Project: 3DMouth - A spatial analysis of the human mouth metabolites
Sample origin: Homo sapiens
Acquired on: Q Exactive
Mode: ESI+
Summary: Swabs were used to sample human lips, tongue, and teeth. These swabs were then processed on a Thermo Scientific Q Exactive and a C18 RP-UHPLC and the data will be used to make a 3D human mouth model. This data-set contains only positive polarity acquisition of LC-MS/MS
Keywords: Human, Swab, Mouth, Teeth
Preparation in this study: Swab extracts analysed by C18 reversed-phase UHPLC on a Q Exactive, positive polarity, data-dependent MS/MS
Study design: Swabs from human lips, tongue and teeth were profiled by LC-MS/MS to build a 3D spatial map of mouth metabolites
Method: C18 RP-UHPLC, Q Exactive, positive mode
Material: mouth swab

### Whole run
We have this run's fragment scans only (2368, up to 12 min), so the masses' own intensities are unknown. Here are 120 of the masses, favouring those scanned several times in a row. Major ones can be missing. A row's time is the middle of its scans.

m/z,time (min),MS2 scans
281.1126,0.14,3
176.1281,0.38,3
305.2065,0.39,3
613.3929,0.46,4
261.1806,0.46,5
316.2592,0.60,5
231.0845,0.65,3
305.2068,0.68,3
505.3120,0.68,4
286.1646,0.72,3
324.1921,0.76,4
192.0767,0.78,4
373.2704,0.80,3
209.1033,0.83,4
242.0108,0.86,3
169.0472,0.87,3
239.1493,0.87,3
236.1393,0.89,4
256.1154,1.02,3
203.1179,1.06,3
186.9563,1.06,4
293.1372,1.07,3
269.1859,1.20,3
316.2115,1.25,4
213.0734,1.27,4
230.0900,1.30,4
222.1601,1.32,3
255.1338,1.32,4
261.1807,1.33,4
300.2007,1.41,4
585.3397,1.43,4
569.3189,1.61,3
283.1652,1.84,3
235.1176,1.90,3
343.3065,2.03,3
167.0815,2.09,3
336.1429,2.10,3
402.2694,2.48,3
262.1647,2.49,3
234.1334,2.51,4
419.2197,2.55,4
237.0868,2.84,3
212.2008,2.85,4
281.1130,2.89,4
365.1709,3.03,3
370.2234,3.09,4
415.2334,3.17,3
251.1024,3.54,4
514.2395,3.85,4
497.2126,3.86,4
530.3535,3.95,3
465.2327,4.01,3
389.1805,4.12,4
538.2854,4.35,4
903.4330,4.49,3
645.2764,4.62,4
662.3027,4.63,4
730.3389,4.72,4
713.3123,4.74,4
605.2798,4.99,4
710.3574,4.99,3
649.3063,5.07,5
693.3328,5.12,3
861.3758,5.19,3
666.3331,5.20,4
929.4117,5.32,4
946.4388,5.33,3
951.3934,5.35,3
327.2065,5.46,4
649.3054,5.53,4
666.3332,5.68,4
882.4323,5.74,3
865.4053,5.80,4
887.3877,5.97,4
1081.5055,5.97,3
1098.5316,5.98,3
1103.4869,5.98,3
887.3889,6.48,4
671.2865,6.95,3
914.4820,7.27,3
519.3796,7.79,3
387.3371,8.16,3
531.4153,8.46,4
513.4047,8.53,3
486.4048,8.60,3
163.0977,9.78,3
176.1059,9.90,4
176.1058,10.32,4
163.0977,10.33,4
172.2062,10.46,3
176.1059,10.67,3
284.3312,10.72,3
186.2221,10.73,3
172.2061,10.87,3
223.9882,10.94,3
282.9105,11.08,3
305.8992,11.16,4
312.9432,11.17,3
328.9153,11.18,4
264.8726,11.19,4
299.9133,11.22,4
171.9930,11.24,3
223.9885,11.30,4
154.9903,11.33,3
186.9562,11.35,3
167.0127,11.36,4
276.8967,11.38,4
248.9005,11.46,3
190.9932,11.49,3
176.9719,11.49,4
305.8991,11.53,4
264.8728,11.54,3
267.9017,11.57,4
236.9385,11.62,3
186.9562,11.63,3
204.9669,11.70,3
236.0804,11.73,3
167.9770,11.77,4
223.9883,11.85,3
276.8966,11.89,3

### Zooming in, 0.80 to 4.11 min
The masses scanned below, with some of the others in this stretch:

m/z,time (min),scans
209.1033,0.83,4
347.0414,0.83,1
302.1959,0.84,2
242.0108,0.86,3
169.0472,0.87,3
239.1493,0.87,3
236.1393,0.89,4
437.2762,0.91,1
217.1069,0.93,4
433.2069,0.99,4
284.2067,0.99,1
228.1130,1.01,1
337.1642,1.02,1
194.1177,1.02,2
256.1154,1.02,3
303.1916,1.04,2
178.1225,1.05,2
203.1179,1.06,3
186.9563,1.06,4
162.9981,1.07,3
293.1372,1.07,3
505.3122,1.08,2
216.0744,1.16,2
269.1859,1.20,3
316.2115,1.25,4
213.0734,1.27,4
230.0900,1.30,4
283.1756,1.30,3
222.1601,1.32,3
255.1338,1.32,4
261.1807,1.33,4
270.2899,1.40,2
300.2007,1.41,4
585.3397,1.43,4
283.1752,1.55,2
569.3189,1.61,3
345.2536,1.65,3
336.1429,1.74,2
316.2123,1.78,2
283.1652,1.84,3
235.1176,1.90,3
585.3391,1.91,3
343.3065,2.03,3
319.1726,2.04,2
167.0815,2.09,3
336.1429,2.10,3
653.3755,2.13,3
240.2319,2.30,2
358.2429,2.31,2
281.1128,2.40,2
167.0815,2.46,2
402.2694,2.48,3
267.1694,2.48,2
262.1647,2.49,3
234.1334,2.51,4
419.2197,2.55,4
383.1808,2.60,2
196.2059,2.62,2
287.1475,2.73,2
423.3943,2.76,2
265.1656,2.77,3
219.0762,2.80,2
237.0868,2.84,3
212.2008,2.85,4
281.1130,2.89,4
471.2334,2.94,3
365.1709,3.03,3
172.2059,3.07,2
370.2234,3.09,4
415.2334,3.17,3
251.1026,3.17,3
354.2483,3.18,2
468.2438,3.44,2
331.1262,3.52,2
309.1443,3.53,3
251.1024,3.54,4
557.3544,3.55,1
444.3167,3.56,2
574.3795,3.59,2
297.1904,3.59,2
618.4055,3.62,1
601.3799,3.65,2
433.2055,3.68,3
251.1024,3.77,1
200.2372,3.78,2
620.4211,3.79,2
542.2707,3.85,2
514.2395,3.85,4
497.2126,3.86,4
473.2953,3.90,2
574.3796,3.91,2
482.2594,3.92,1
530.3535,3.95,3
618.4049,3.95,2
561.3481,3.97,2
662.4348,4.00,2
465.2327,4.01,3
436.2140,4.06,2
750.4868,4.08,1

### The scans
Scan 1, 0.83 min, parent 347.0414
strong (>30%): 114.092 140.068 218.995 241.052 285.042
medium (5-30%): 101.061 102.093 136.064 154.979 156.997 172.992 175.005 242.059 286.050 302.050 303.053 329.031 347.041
Reads as iron adduct ion (FeC12H19O8+). This scan alone may not settle the call. Estimated probability 0.72.

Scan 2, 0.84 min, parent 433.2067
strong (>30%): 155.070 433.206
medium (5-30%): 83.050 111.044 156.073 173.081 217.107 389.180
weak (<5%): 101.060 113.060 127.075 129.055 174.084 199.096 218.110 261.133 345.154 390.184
Tentatively 1,4,7,14,17,20-hexaoxacyclohexacosane-8,13,21,26-tetrone, O=C1CCCCC(=O)OCCOCCOC(=O)CCCCC(=O)OCCOCCO1 (C20H32O10, [M+H]+). Estimated probability 0.67. Likely class: Carboxylic acids and derivatives.
Peak assignments: 83.050: C5H7O+ | 111.044: C6H7O2+ | 127.075: C7H11O2+ | 129.055: C6H9O3+ | 217.107: C10H17O5+ | 389.180: C18H29O9+ (C2H4O lost) | 433.206: precursor
Ranked candidates for C20H32O10 [M+H]+: 1,4,7,14,17,20-hexaoxacyclohexacosane-8,13,21,26-tetrone, O=C1CCCCC(=O)OCCOCCOC(=O)CCCCC(=O)OCCOCCO1 (0.67) | something else (0.33)

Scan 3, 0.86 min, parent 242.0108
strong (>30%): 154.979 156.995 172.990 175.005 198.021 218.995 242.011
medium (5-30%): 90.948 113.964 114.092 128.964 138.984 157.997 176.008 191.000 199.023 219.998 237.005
Reads as iron adduct ion (FeC8H12NO4+). Estimated probability 0.91.

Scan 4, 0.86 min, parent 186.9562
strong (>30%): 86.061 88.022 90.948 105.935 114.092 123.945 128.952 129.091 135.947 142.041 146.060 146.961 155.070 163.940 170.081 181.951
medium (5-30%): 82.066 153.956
Reads as iron adduct ion (FeC4H5NO4+). Estimated probability 0.87.

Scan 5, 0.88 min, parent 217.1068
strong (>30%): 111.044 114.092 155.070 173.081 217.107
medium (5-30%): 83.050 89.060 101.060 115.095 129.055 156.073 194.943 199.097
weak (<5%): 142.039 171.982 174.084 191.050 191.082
Best ion formula, uncertain: C10H17O5+. Estimated probability 0.78. Likely class: Carboxylic acids and derivatives.
Peak assignments: 83.050: C5H7O+ | 89.060: C4H9O2+ | 101.060: C5H9O2+ | 111.044: C6H7O2+ | 129.055: C6H9O3+ (C4H8O2 lost) | 199.097: C10H15O4+ (H2O lost) | 217.107: precursor

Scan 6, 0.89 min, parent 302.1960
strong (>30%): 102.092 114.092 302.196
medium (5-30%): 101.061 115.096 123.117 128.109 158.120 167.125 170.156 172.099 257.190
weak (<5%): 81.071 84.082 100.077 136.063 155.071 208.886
Tentatively CC1(C)CC(OC(=O)CCC(=O)O)CC(C)(C)N1CCO (C15H27NO5, [M+H]+). This scan alone may not settle the call. Estimated probability 0.51.
Peak assignments: 81.071: C6H9+ | 101.061: C5H9O2+ | 102.092: C5H12NO+ | 114.092: C6H12NO+ | 123.117: C9H15+ | 128.109: C7H14NO+ | 158.120: C8H16NO2+ | 172.099: C8H14NO3+ | 302.196: precursor
Ranked candidates for C15H27NO5 [M+H]+: CC1(C)CC(OC(=O)CCC(=O)O)CC(C)(C)N1CCO (0.51) | CC1(C)CC(O)CC(C)(C)N1CCOC(=O)CCC(=O)O (0.04) | CCON1C(C)(C)CC(OC(=O)CCC(=O)O)CC1(C)C (0.03) | CC(O)N1C(C)(C)CC(OC(=O)CCC(=O)O)CC1(C)C (0.03) | something else (0.39)

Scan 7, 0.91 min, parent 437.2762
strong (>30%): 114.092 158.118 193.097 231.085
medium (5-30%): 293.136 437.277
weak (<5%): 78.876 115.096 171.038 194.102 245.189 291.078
Tentative formulas, best first: C22H37N4O5+, score 0.12.

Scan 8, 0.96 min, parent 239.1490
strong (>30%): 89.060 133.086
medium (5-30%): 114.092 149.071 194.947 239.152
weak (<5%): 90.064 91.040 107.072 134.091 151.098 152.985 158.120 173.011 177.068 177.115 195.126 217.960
Tentatively pentaethylene glycol, OCCOCCOCCOCCOCCO or a related isomer (C10H22O6, [M+H]+). This scan alone may not settle the call. Estimated probability 0.53.
Peak assignments: 89.060: C4H9O2+ | 133.086: C6H13O3+ | 239.152: precursor
Ranked candidates for C10H22O6 [M+H]+: pentaethylene glycol, OCCOCCOCCOCCOCCO (0.39) | something else (0.61)

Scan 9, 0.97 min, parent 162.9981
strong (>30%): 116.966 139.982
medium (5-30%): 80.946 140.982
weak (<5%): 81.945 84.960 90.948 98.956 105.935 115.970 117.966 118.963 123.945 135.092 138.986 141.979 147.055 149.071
Reads as inorganic or metal-containing ion. Estimated probability 0.80.

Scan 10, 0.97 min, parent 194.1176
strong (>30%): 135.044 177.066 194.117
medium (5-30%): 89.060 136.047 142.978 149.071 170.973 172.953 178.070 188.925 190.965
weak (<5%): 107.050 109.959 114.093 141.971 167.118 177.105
Ion formula C11H16NO2+; adduct and structure open.

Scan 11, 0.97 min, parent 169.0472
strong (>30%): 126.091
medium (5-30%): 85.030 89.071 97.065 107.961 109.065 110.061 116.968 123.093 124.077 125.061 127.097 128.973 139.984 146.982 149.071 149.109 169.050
Best ion formula, uncertain: C6H10NaO4+. Some main peaks are unassigned, so the spectrum may be mixed.

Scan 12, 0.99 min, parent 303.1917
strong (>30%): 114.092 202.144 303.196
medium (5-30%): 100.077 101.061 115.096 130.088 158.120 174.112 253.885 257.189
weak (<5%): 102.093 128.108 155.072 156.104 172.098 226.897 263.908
Tentative formulas, best first: C14H27N2O5+, score 0.78. The first would be C14H26N2O5 as [M+H]+. Under C14H27N2O5+: assigned product ions: 257.189 C13H25N2O3+, 202.144 C10H20NO3+, 174.112 C8H16NO3+, 158.120 C8H16NO2+, 130.088 C6H12NO2+, 114.092 C6H12NO+, 102.093 C5H12NO+, 101.061 C5H9O2+, 100.077 C5H10NO+.

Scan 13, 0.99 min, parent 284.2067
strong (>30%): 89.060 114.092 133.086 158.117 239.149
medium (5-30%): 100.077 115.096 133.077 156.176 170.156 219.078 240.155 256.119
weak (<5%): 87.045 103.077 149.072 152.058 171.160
Best ion formula, uncertain: C12H30NO6+. Estimated probability 0.80. Likely class: Organooxygen compounds. This scan alone may not settle the call.
Peak assignments: 87.045: C4H7O2+ | 89.060: C4H9O2+ | 103.077: C5H11O2+ | 133.086: C6H13O3+ | 156.176: C10H22N+ | 170.156: C10H20NO+ | 239.149: C10H23O6+ (C2H7N lost)

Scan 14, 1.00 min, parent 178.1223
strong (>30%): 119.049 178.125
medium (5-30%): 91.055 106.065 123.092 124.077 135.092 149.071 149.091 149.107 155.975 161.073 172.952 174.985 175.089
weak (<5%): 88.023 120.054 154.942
Best ion formula, uncertain: C11H16NO+.

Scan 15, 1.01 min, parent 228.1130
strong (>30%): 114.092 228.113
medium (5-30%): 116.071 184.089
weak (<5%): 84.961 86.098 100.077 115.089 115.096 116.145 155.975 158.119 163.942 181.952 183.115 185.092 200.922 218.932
Best ion formula, uncertain: C11H15N3NaO+. Another ion of the same compound would help confirm this.

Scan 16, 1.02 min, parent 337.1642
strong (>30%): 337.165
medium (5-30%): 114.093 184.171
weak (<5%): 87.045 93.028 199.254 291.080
By mass alone: 114.093 C6H12NO+, 87.045 C4H7O2+.

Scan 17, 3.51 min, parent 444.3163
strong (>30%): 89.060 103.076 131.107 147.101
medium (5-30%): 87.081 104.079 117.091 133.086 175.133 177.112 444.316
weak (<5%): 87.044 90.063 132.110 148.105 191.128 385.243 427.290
Likely formula C20H42O9 ([M+NH4]+, ion C20H46NO9+). Estimated probability 1.00. Likely class: Organooxygen compounds.
Peak assignments: 87.081: C5H11O+ | 89.060: C4H9O2+ | 103.076: C5H11O2+ | 117.091: C6H13O2+ | 131.107: C7H15O2+ | 133.086: C6H13O3+ | 147.101: C7H15O3+ | 175.133: C9H19O3+ | 177.112: C8H17O4+ | 427.290: C20H43O9+ (NH3 lost) | 444.316: precursor
Ranked candidates for C20H42O9 [M+NH4]+: CCCOCCOCCOCCOCCOCCOCCOCCOCCOC (0.35) | COCCOCCOCCOCCOCCOCCOCCOCCOC(C)C (0.08) | something else (0.57)

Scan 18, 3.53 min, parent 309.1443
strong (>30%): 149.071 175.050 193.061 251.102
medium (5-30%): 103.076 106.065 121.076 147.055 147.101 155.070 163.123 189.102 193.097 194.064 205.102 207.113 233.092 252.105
Likely formula C15H20N2O5 ([M+H]+, ion C15H21N2O5+). Estimated probability 0.91.
Peak assignments: 103.076: C5H11O2+ | 106.065: C7H8N+ | 121.076: C7H9N2+ | 147.055: C8H7N2O+ | 147.101: C7H15O3+ | 149.071: C8H9N2O+ | 163.123: C10H15N2+ | 175.050: C9H7N2O2+ | 189.102: C11H13N2O+ | 193.061: C9H9N2O3+ | 193.097: C10H13N2O2+ | 207.113: C11H15N2O2+ | 233.092: C12H13N2O3+ (C3H8O2 lost) | 251.102: C12H15N2O4+ (C3H6O lost)

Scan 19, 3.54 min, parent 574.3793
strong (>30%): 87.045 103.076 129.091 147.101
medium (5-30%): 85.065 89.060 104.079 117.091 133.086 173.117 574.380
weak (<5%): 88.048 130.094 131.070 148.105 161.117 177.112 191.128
Likely formula C26H52O12 ([M+NH4]+, ion C26H56NO12+). Estimated probability 0.95. Likely class: Organooxygen compounds.
Peak assignments: 85.065: C5H9O+ | 87.045: C4H7O2+ | 89.060: C4H9O2+ | 103.076: C5H11O2+ | 117.091: C6H13O2+ | 129.091: C7H13O2+ | 133.086: C6H13O3+ | 147.101: C7H15O3+ | 173.117: C9H17O3+ | 177.112: C8H17O4+ | 574.380: precursor
Ranked candidates for C26H52O12 [M+NH4]+: C=CCOCCOCCOCCOCCOCCOCCOCCOCCOCCOCCOCCOC (0.50) | COCCOCCOCCOCCOCCOCCOCCOCCOCCOCCOC1CCCCO1 (0.06) | COCCOCCOCCOCCOCCOCCOCCOCCOCCOCCC(=O)OC(C)(C)C (0.05) | something else (0.39)

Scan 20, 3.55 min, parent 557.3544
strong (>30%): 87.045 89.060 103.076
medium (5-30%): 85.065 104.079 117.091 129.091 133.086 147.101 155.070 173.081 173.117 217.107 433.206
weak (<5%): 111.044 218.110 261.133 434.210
Appears at about the same time as scan 19, and the two masses fit one molecule, C26H52O12, as [M+NH4]+ there and [M+H]+ here. Tentatively C=CCOCCOCCOCCOCCOCCOCCOCCOCCOCCOCCOCCOC (C26H52O12, [M+H]+). Estimated probability 0.60. Likely class: Organooxygen compounds.
Peak assignments: 85.065: C5H9O+ | 87.045: C4H7O2+ | 89.060: C4H9O2+ | 103.076: C5H11O2+ | 117.091: C6H13O2+ | 129.091: C7H13O2+ | 133.086: C6H13O3+ | 147.101: C7H15O3+ | 173.117: C9H17O3+ | 217.107: C10H17O5+
Ranked candidates for C26H52O12 [M+H]+: C=CCOCCOCCOCCOCCOCCOCCOCCOCCOCCOCCOCCOC (0.60) | COCCOCCOCCOCCOCCOCCOCCOCCOCCOCCOC1CCCCO1 (0.06) | C=COCCCOCCOCCOCCOCCOCCOCCOCCOCCOCCOCCOC (0.03) | something else (0.31)

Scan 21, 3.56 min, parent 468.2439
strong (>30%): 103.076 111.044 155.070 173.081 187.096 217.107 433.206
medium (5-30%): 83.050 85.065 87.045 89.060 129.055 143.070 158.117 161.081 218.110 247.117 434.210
Likely formula C20H34O11 ([M+NH4]+, ion C20H38NO11+). Estimated probability 0.92. Likely class: Carboxylic acids and derivatives.
Peak assignments: 83.050: C5H7O+ | 85.065: C5H9O+ | 87.045: C4H7O2+ | 89.060: C4H9O2+ | 103.076: C5H11O2+ | 111.044: C6H7O2+ | 129.055: C6H9O3+ | 143.070: C7H11O3+ | 158.117: C8H16NO2+ | 161.081: C7H13O4+ | 187.096: C9H15O4+ | 217.107: C10H17O5+ | 247.117: C11H19O6+ | 433.206: C20H33O10+ (H2O + NH3 lost)
Ranked candidates for C20H34O11 [M+NH4]+: O=C(O)CCCCC(=O)OCCOCCOCCOCCOC(=O)CCCCC(=O)O (0.07) | O=C(CCCCC(=O)OCCOCCOC(=O)CCCCC(=O)OCCO)OCCO (in silico) (0.05) | something else (0.88)

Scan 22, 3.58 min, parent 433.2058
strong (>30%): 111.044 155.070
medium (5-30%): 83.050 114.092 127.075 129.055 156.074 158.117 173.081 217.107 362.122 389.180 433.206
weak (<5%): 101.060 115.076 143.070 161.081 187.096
Ion formula C20H33O10+; adduct and structure open. Estimated probability 0.94. Likely class: Carboxylic acids and derivatives. May be an in-source fragment.
Peak assignments: 83.050: C5H7O+ | 111.044: C6H7O2+ | 115.076: C6H11O2+ | 127.075: C7H11O2+ | 129.055: C6H9O3+ | 187.096: C9H15O4+ | 217.107: C10H17O5+ | 389.180: C18H29O9+ (C2H4O lost) | 433.206: precursor

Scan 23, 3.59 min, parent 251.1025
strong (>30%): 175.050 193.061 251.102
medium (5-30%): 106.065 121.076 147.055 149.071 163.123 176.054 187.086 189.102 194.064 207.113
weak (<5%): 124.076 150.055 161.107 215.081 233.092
Ion formula C12H15N2O4+; adduct and structure open. Estimated probability 1.00.
Peak assignments: 106.065: C7H8N+ | 121.076: C7H9N2+ | 124.076: C7H10NO+ | 147.055: C8H7N2O+ | 149.071: C8H9N2O+ | 150.055: C8H8NO2+ | 161.107: C10H13N2+ (C2H2O4 lost) | 163.123: C10H15N2+ (C2O4 lost) | 175.050: C9H7N2O2+ (C3H8O2 lost) | 187.086: C11H11N2O+ (CH2O2 + H2O lost) | 189.102: C11H13N2O+ (CH2O3 lost) | 193.061: C9H9N2O3+ (C3H6O lost) | 207.113: C11H15N2O2+ (CO2 lost) | 233.092: C12H13N2O3+ (H2O lost) | 251.102: precursor

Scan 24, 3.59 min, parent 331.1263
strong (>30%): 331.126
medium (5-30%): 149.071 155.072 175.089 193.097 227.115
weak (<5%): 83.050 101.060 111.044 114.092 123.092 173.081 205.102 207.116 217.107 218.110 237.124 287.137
Appears at about the same time as scan 18, and the two masses fit one molecule, C15H20N2O5, as [M+H]+ there and [M+Na]+ here. So this ion is probably C15H20N2NaO5+.
Peak assignments: 83.050: C5H7O+ | 101.060: C5H9O2+ | 111.044: C6H7O2+ | 114.092: C6H12NO+ | 123.092: C7H11N2+ | 149.071: C8H9N2O+ | 227.115: C12H16N2NaO+ | 287.137: C14H20N2NaO3+ (CO2 lost) | 331.126: precursor

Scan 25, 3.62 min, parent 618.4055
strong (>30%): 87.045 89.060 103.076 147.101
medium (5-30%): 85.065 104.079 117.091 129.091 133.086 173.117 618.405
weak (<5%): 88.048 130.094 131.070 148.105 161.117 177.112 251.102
Tentatively C=CCOCCOCCOCCOCCOCCOCCOCCOCCOCCOCCOCCOCCOC (C28H56O13, [M+NH4]+). Estimated probability 0.58. Likely class: Organooxygen compounds.
Peak assignments: 85.065: C5H9O+ | 87.045: C4H7O2+ | 89.060: C4H9O2+ | 103.076: C5H11O2+ | 117.091: C6H13O2+ | 129.091: C7H13O2+ | 133.086: C6H13O3+ | 147.101: C7H15O3+ | 173.117: C9H17O3+ | 177.112: C8H17O4+ | 618.405: precursor
Ranked candidates for C28H56O13 [M+NH4]+: C=CCOCCOCCOCCOCCOCCOCCOCCOCCOCCOCCOCCOCCOC (0.58) | COCCOCCOCCOCCOCCOCCOCCOCCOCCOCCOCCOC1CCCCO1 (0.05) | C=COCCCOCCOCCOCCOCCOCCOCCOCCOCCOCCOCCOCCOC (0.03) | something else (0.34)

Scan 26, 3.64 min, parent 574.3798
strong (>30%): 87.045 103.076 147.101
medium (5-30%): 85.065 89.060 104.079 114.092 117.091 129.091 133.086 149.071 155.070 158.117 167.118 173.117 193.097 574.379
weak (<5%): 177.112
Comes out with scan 20, and the two masses fit one molecule, C26H52O12, as [M+H]+ there and [M+NH4]+ here. So this ion is probably C26H56NO12+.
Peak assignments: 85.065: C5H9O+ | 87.045: C4H7O2+ | 89.060: C4H9O2+ | 103.076: C5H11O2+ | 117.091: C6H13O2+ | 129.091: C7H13O2+ | 133.086: C6H13O3+ | 147.101: C7H15O3+ | 158.117: C8H16NO2+ | 173.117: C9H17O3+ | 177.112: C8H17O4+ | 574.379: precursor
Ranked candidates for C26H52O12 [M+NH4]+: C=CCOCCOCCOCCOCCOCCOCCOCCOCCOCCOCCOCCOC (0.50) | COCCOCCOCCOCCOCCOCCOCCOCCOCCOCCOC1CCCCO1 (0.06) | COCCOCCOCCOCCOCCOCCOCCOCCOCCOCCC(=O)OC(C)(C)C (0.05) | something else (0.39)

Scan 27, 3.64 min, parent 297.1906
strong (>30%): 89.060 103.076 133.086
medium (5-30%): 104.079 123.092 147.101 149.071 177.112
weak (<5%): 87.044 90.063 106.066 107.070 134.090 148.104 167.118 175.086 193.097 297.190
Likely formula C13H28O7 ([M+H]+, ion C13H29O7+). Estimated probability 0.99. Likely class: Organooxygen compounds.
Peak assignments: 89.060: C4H9O2+ | 103.076: C5H11O2+ | 133.086: C6H13O3+ | 147.101: C7H15O3+ | 177.112: C8H17O4+ | 297.190: precursor
Ranked candidates for C13H28O7 [M+H]+: hexaethylene glycol monomethyl ether, COCCOCCOCCOCCOCCOCCO (0.56) | something else (0.44)

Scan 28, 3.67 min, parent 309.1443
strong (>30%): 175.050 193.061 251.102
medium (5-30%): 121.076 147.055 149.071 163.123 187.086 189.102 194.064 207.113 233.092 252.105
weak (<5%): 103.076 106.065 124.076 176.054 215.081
Likely formula C15H20N2O5 ([M+H]+, ion C15H21N2O5+). Estimated probability 0.92.
Peak assignments: 103.076: C5H11O2+ | 121.076: C7H9N2+ | 147.055: C8H7N2O+ | 149.071: C8H9N2O+ | 163.123: C10H15N2+ | 175.050: C9H7N2O2+ | 187.086: C11H11N2O+ | 189.102: C11H13N2O+ | 193.061: C9H9N2O3+ | 207.113: C11H15N2O2+ | 233.092: C12H13N2O3+ (C3H8O2 lost) | 251.102: C12H15N2O4+ (C3H6O lost)

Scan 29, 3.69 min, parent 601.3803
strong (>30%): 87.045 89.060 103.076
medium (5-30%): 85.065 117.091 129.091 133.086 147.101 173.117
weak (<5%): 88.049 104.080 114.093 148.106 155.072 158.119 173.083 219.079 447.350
Elutes with scan 25, and the two masses fit one molecule, C28H56O13, as [M+NH4]+ there and [M+H]+ here. That would make the ion C28H57O13+.
Peak assignments: 85.065: C5H9O+ | 87.045: C4H7O2+ | 89.060: C4H9O2+ | 103.076: C5H11O2+ | 117.091: C6H13O2+ | 129.091: C7H13O2+ | 133.086: C6H13O3+ | 147.101: C7H15O3+ | 173.117: C9H17O3+

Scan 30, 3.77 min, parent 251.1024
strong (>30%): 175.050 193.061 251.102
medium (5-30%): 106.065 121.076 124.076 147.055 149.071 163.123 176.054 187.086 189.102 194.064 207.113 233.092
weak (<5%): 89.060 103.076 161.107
Likely formula C12H14N2O4 ([M+H]+, ion C12H15N2O4+). Estimated probability 1.00.
Peak assignments: 89.060: C4H9O2+ | 103.076: C5H11O2+ | 106.065: C7H8N+ | 121.076: C7H9N2+ | 124.076: C7H10NO+ | 147.055: C8H7N2O+ | 149.071: C8H9N2O+ | 161.107: C10H13N2+ (C2H2O4 lost) | 163.123: C10H15N2+ (C2O4 lost) | 175.050: C9H7N2O2+ (C3H8O2 lost) | 187.086: C11H11N2O+ (CH2O2 + H2O lost) | 189.102: C11H13N2O+ (CH2O3 lost) | 193.061: C9H9N2O3+ (C3H6O lost) | 207.113: C11H15N2O2+ (CO2 lost) | 233.092: C12H13N2O3+ (H2O lost) | 251.102: precursor

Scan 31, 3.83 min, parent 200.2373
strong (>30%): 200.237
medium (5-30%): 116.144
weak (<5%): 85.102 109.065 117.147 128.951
Ion formula C13H30N+; adduct and structure open. Estimated probability 1.00. Likely class: Organonitrogen compounds.
Peak assignments: 85.102: C6H13+ | 116.144: C7H18N+ (C6H12 lost) | 200.237: precursor

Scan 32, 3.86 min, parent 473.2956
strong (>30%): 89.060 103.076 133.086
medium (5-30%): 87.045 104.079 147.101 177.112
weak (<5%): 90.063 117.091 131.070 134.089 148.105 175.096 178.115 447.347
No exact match. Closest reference: undecaethylene glycol, OCCOCCOCCOCCOCCOCCOCCOCCOCCOCCOCCO ([M+H]+ 503.3062), shifted by -30.0106 (-CH2O). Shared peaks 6, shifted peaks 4. Ion C21H45O11+, neutral C21H44O11. The link is tentative.
Peak assignments: 87.045: C4H7O2+ | 89.060: C4H9O2+ | 103.076: C5H11O2+ | 117.091: C6H13O2+ | 131.070: C6H11O3+ | 133.086: C6H13O3+ | 147.101: C7H15O3+ | 175.096: C8H15O4+ | 177.112: C8H17O4+

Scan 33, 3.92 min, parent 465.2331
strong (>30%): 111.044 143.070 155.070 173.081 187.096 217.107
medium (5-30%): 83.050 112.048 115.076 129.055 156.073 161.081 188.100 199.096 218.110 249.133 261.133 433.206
Likely formula C21H36O11 ([M+H]+, ion C21H37O11+). Estimated probability 0.92. Likely class: Carboxylic acids and derivatives.
Peak assignments: 83.050: C5H7O+ | 111.044: C6H7O2+ | 115.076: C6H11O2+ | 129.055: C6H9O3+ | 143.070: C7H11O3+ | 161.081: C7H13O4+ | 187.096: C9H15O4+ | 199.096: C10H15O4+ | 217.107: C10H17O5+ | 249.133: C11H21O6+ | 261.133: C12H21O6+ | 433.206: C20H33O10+ (CH4O lost)

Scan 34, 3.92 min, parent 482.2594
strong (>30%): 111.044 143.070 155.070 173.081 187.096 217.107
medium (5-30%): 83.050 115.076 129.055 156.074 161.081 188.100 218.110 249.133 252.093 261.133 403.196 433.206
Likely formula C21H36O11 ([M+NH4]+, ion C21H40NO11+). Estimated probability 0.96.
Peak assignments: 83.050: C5H7O+ | 111.044: C6H7O2+ | 115.076: C6H11O2+ | 129.055: C6H9O3+ | 143.070: C7H11O3+ | 161.081: C7H13O4+ | 187.096: C9H15O4+ | 217.107: C10H17O5+ | 249.133: C11H21O6+ | 261.133: C12H21O6+ | 403.196: C19H31O9+ | 433.206: C20H33O10+

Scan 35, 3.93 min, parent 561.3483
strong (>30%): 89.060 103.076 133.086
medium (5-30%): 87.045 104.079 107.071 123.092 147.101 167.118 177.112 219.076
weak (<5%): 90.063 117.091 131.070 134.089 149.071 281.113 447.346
Ion formula C25H53O13+; adduct and structure open. Estimated probability 1.00. Likely class: Organooxygen compounds.
Peak assignments: 87.045: C4H7O2+ | 89.060: C4H9O2+ | 103.076: C5H11O2+ | 107.071: C4H11O3+ | 117.091: C6H13O2+ | 133.086: C6H13O3+ | 147.101: C7H15O3+ | 177.112: C8H17O4+

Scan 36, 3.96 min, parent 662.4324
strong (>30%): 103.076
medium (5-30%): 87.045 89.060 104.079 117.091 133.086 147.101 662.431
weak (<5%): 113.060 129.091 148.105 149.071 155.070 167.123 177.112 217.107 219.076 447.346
Likely formula C30H60O14 ([M+NH4]+, ion C30H64NO14+). Estimated probability 0.98. Likely class: Organooxygen compounds.
Peak assignments: 87.045: C4H7O2+ | 89.060: C4H9O2+ | 103.076: C5H11O2+ | 117.091: C6H13O2+ | 133.086: C6H13O3+ | 147.101: C7H15O3+ | 662.431: precursor

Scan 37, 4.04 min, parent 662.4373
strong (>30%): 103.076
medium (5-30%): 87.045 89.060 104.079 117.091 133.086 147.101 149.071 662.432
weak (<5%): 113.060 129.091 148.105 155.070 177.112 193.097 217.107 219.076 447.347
Likely formula C30H60O14 ([M+NH4]+, ion C30H64NO14+). Estimated probability 0.98. Likely class: Organooxygen compounds.
Peak assignments: 87.045: C4H7O2+ | 89.060: C4H9O2+ | 103.076: C5H11O2+ | 117.091: C6H13O2+ | 133.086: C6H13O3+ | 147.101: C7H15O3+ | 662.432: precursor

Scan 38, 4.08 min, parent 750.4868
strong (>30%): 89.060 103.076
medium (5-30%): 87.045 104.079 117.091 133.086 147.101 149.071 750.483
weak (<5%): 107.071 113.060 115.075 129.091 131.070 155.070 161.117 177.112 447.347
Likely formula C34H68O16 ([M+NH4]+, ion C34H72NO16+). Estimated probability 0.96. Likely class: Organooxygen compounds.
Peak assignments: 87.045: C4H7O2+ | 89.060: C4H9O2+ | 103.076: C5H11O2+ | 113.060: C6H9O2+ | 117.091: C6H13O2+ | 133.086: C6H13O3+ | 147.101: C7H15O3+ | 750.483: precursor
Ranked candidates for C34H68O16 [M+NH4]+: C=CCOCCOCCOCCOCCOCCOCCOCCOCCOCCOCCOCCOCCOCCOCCOCCOC (0.44) | C=C(C)OCCOCCOCCOCCOCCOCCOCCOCCOCCOCCOCCOCCOCCOCCOCCOC (in silico) (0.03) | C=COCCCOCCOCCOCCOCCOCCOCCOCCOCCOCCOCCOCCOCCOCCOCCOC (0.03) | COCCOCCOCCOCCOCCOCCOCCOCCOCCOCCOCCOCCOCCOCCOC1CCCCO1 (in silico) (0.03) | something else (0.47)

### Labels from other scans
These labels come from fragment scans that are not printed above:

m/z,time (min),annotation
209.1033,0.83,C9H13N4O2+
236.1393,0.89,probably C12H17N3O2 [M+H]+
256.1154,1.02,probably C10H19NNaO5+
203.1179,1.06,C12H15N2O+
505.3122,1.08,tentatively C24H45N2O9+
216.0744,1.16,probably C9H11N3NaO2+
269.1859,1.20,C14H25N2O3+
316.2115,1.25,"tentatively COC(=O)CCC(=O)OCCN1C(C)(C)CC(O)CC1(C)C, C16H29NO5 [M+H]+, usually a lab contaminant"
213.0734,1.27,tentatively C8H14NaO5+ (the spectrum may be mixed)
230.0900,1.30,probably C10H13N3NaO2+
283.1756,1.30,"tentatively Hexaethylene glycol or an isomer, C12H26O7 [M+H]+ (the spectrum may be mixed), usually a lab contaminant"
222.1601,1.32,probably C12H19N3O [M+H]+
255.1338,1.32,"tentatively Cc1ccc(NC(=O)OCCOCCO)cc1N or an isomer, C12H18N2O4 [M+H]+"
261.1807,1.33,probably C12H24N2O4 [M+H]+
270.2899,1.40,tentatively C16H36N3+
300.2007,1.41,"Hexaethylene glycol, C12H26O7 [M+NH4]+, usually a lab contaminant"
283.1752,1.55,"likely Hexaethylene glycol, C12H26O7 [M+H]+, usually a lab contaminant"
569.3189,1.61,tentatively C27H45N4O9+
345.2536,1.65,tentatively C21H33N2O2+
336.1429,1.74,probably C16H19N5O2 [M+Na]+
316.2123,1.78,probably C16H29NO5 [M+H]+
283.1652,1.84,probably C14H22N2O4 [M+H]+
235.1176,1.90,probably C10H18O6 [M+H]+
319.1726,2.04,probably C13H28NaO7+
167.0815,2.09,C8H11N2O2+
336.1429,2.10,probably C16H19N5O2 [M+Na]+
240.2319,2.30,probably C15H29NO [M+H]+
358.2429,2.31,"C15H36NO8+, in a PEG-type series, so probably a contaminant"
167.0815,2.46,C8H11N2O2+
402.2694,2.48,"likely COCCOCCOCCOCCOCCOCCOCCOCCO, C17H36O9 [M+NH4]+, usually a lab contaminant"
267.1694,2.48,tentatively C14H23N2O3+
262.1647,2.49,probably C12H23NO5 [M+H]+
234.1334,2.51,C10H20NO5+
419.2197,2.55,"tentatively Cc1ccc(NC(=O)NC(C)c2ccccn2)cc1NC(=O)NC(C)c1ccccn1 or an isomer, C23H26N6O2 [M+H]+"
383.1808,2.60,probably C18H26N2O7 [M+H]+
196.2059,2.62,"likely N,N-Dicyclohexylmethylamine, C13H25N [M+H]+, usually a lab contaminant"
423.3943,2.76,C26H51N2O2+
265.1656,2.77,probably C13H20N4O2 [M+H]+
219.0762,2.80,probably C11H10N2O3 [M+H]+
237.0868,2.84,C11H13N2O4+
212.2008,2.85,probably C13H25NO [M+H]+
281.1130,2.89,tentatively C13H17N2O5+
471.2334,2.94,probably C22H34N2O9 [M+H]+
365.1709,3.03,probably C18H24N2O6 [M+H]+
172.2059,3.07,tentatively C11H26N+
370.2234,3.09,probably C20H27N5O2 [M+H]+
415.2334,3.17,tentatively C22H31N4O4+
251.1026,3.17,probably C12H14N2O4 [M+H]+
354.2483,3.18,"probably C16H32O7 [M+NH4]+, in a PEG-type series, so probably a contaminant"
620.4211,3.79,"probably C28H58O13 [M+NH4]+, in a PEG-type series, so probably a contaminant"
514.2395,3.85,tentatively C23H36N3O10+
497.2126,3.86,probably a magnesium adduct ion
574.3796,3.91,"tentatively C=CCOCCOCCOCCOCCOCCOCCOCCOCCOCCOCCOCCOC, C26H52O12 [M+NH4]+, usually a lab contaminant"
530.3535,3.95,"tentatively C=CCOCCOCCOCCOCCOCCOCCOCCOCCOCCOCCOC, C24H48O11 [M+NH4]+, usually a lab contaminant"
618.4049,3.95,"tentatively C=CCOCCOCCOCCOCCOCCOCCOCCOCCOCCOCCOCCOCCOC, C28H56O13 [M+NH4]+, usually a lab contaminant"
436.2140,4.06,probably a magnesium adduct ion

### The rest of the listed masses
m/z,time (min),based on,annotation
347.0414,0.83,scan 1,probably an iron adduct ion
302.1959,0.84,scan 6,"tentatively CC1(C)CC(OC(=O)CCC(=O)O)CC(C)(C)N1CCO, C15H27NO5 [M+H]+, usually a lab contaminant"
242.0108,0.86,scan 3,probably an iron adduct ion
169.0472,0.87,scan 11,tentatively C6H10NaO4+ (the spectrum may be mixed)
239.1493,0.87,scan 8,"tentatively pentaethylene glycol or an isomer, C10H22O6 [M+H]+, usually a lab contaminant"
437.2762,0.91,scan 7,not assigned
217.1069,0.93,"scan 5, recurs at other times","tentatively C10H17O5+ (perhaps background, or a peak's tail)"
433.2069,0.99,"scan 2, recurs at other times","tentatively 1,4,7,14,17,20-hexaoxacyclohexacosane-8,13,21,26-tetrone, C20H32O10 [M+H]+, usually a lab contaminant (perhaps background, or a peak's tail)"
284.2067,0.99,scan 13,tentatively C12H30NO6+
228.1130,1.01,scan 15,tentatively C11H15N3NaO+
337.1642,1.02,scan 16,not assigned
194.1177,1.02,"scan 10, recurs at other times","probably C11H16NO2+ (perhaps background, or a peak's tail)"
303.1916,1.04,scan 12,not assigned
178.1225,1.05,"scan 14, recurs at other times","tentatively C11H16NO+ (perhaps background, or a peak's tail)"
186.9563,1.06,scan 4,probably an iron adduct ion
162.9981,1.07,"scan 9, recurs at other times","probably an inorganic or metal-containing ion (perhaps background, or a peak's tail)"
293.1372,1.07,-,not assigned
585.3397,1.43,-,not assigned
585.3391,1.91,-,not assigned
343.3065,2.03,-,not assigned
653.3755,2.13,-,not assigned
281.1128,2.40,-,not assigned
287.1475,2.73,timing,probably [M+Na]+ of the molecule that gives 265.1656 (C13H20N4O2)
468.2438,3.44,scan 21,probably C20H34O11 [M+NH4]+
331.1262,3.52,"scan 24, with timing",probably [M+Na]+ of the molecule that gives 309.1443 (C15H20N2O5)
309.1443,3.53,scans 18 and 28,probably C15H20N2O5 [M+H]+
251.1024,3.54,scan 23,C12H15N2O4+
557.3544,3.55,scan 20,"tentatively C=CCOCCOCCOCCOCCOCCOCCOCCOCCOCCOCCOCCOC, C26H52O12 [M+H]+, usually a lab contaminant"
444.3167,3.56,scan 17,"probably C20H42O9 [M+NH4]+, in a PEG-type series, so probably a contaminant"
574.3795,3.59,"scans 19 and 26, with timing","probably [M+NH4]+ of the molecule that gives 557.3544 (tentatively C=CCOCCOCCOCCOCCOCCOCCOCCOCCOCCOCCOCCOC), usually a lab contaminant"
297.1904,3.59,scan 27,"probably C13H28O7 [M+H]+, in a PEG-type series, so probably a contaminant"
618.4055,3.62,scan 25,"tentatively C=CCOCCOCCOCCOCCOCCOCCOCCOCCOCCOCCOCCOCCOC, C28H56O13 [M+NH4]+, usually a lab contaminant"
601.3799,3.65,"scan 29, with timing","probably [M+H]+ of the molecule that gives 618.4055 (tentatively C=CCOCCOCCOCCOCCOCCOCCOCCOCCOCCOCCOCCOCCOC), usually a lab contaminant"
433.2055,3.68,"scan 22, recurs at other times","C20H33O10+ (perhaps background, or a peak's tail)"
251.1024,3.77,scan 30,probably C12H14N2O4 [M+H]+
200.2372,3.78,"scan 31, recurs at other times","C13H30N+ (perhaps background, or a peak's tail)"
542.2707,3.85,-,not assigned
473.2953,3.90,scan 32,"probably C21H44O11 [M+H]+, in a PEG-type series, so probably a contaminant"
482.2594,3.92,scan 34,probably C21H36O11 [M+NH4]+
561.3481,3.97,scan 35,"C25H53O13+, in a PEG-type series, so probably a contaminant"
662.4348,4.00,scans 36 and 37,"probably C30H60O14 [M+NH4]+, in a PEG-type series, so probably a contaminant"
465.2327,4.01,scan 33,probably C21H36O11 [M+H]+
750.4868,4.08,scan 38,"probably C34H68O16 [M+NH4]+, in a PEG-type series, so probably a contaminant"

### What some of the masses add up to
- At 2.77 min, 2 masses probably come from one molecule, C13H20N4O2: 265.1656 [M+H]+ and 287.1475 [M+Na]+.
- At 3.53 min, 2 masses probably come from one molecule, C15H20N2O5: 309.1443 [M+H]+ and 331.1262 [M+Na]+.
- At 3.55 min, 2 masses probably come from one molecule, tentatively C=CCOCCOCCOCCOCCOCCOCCOCCOCCOCCOCCOCCOC (C26H52O12), usually a lab contaminant: 557.3544 [M+H]+ and 574.3795 [M+NH4]+.
- At 3.62 min, 2 masses probably come from one molecule, tentatively C=CCOCCOCCOCCOCCOCCOCCOCCOCCOCCOCCOCCOCCOC (C28H56O13), usually a lab contaminant: 618.4055 [M+NH4]+ and 601.3799 [M+H]+.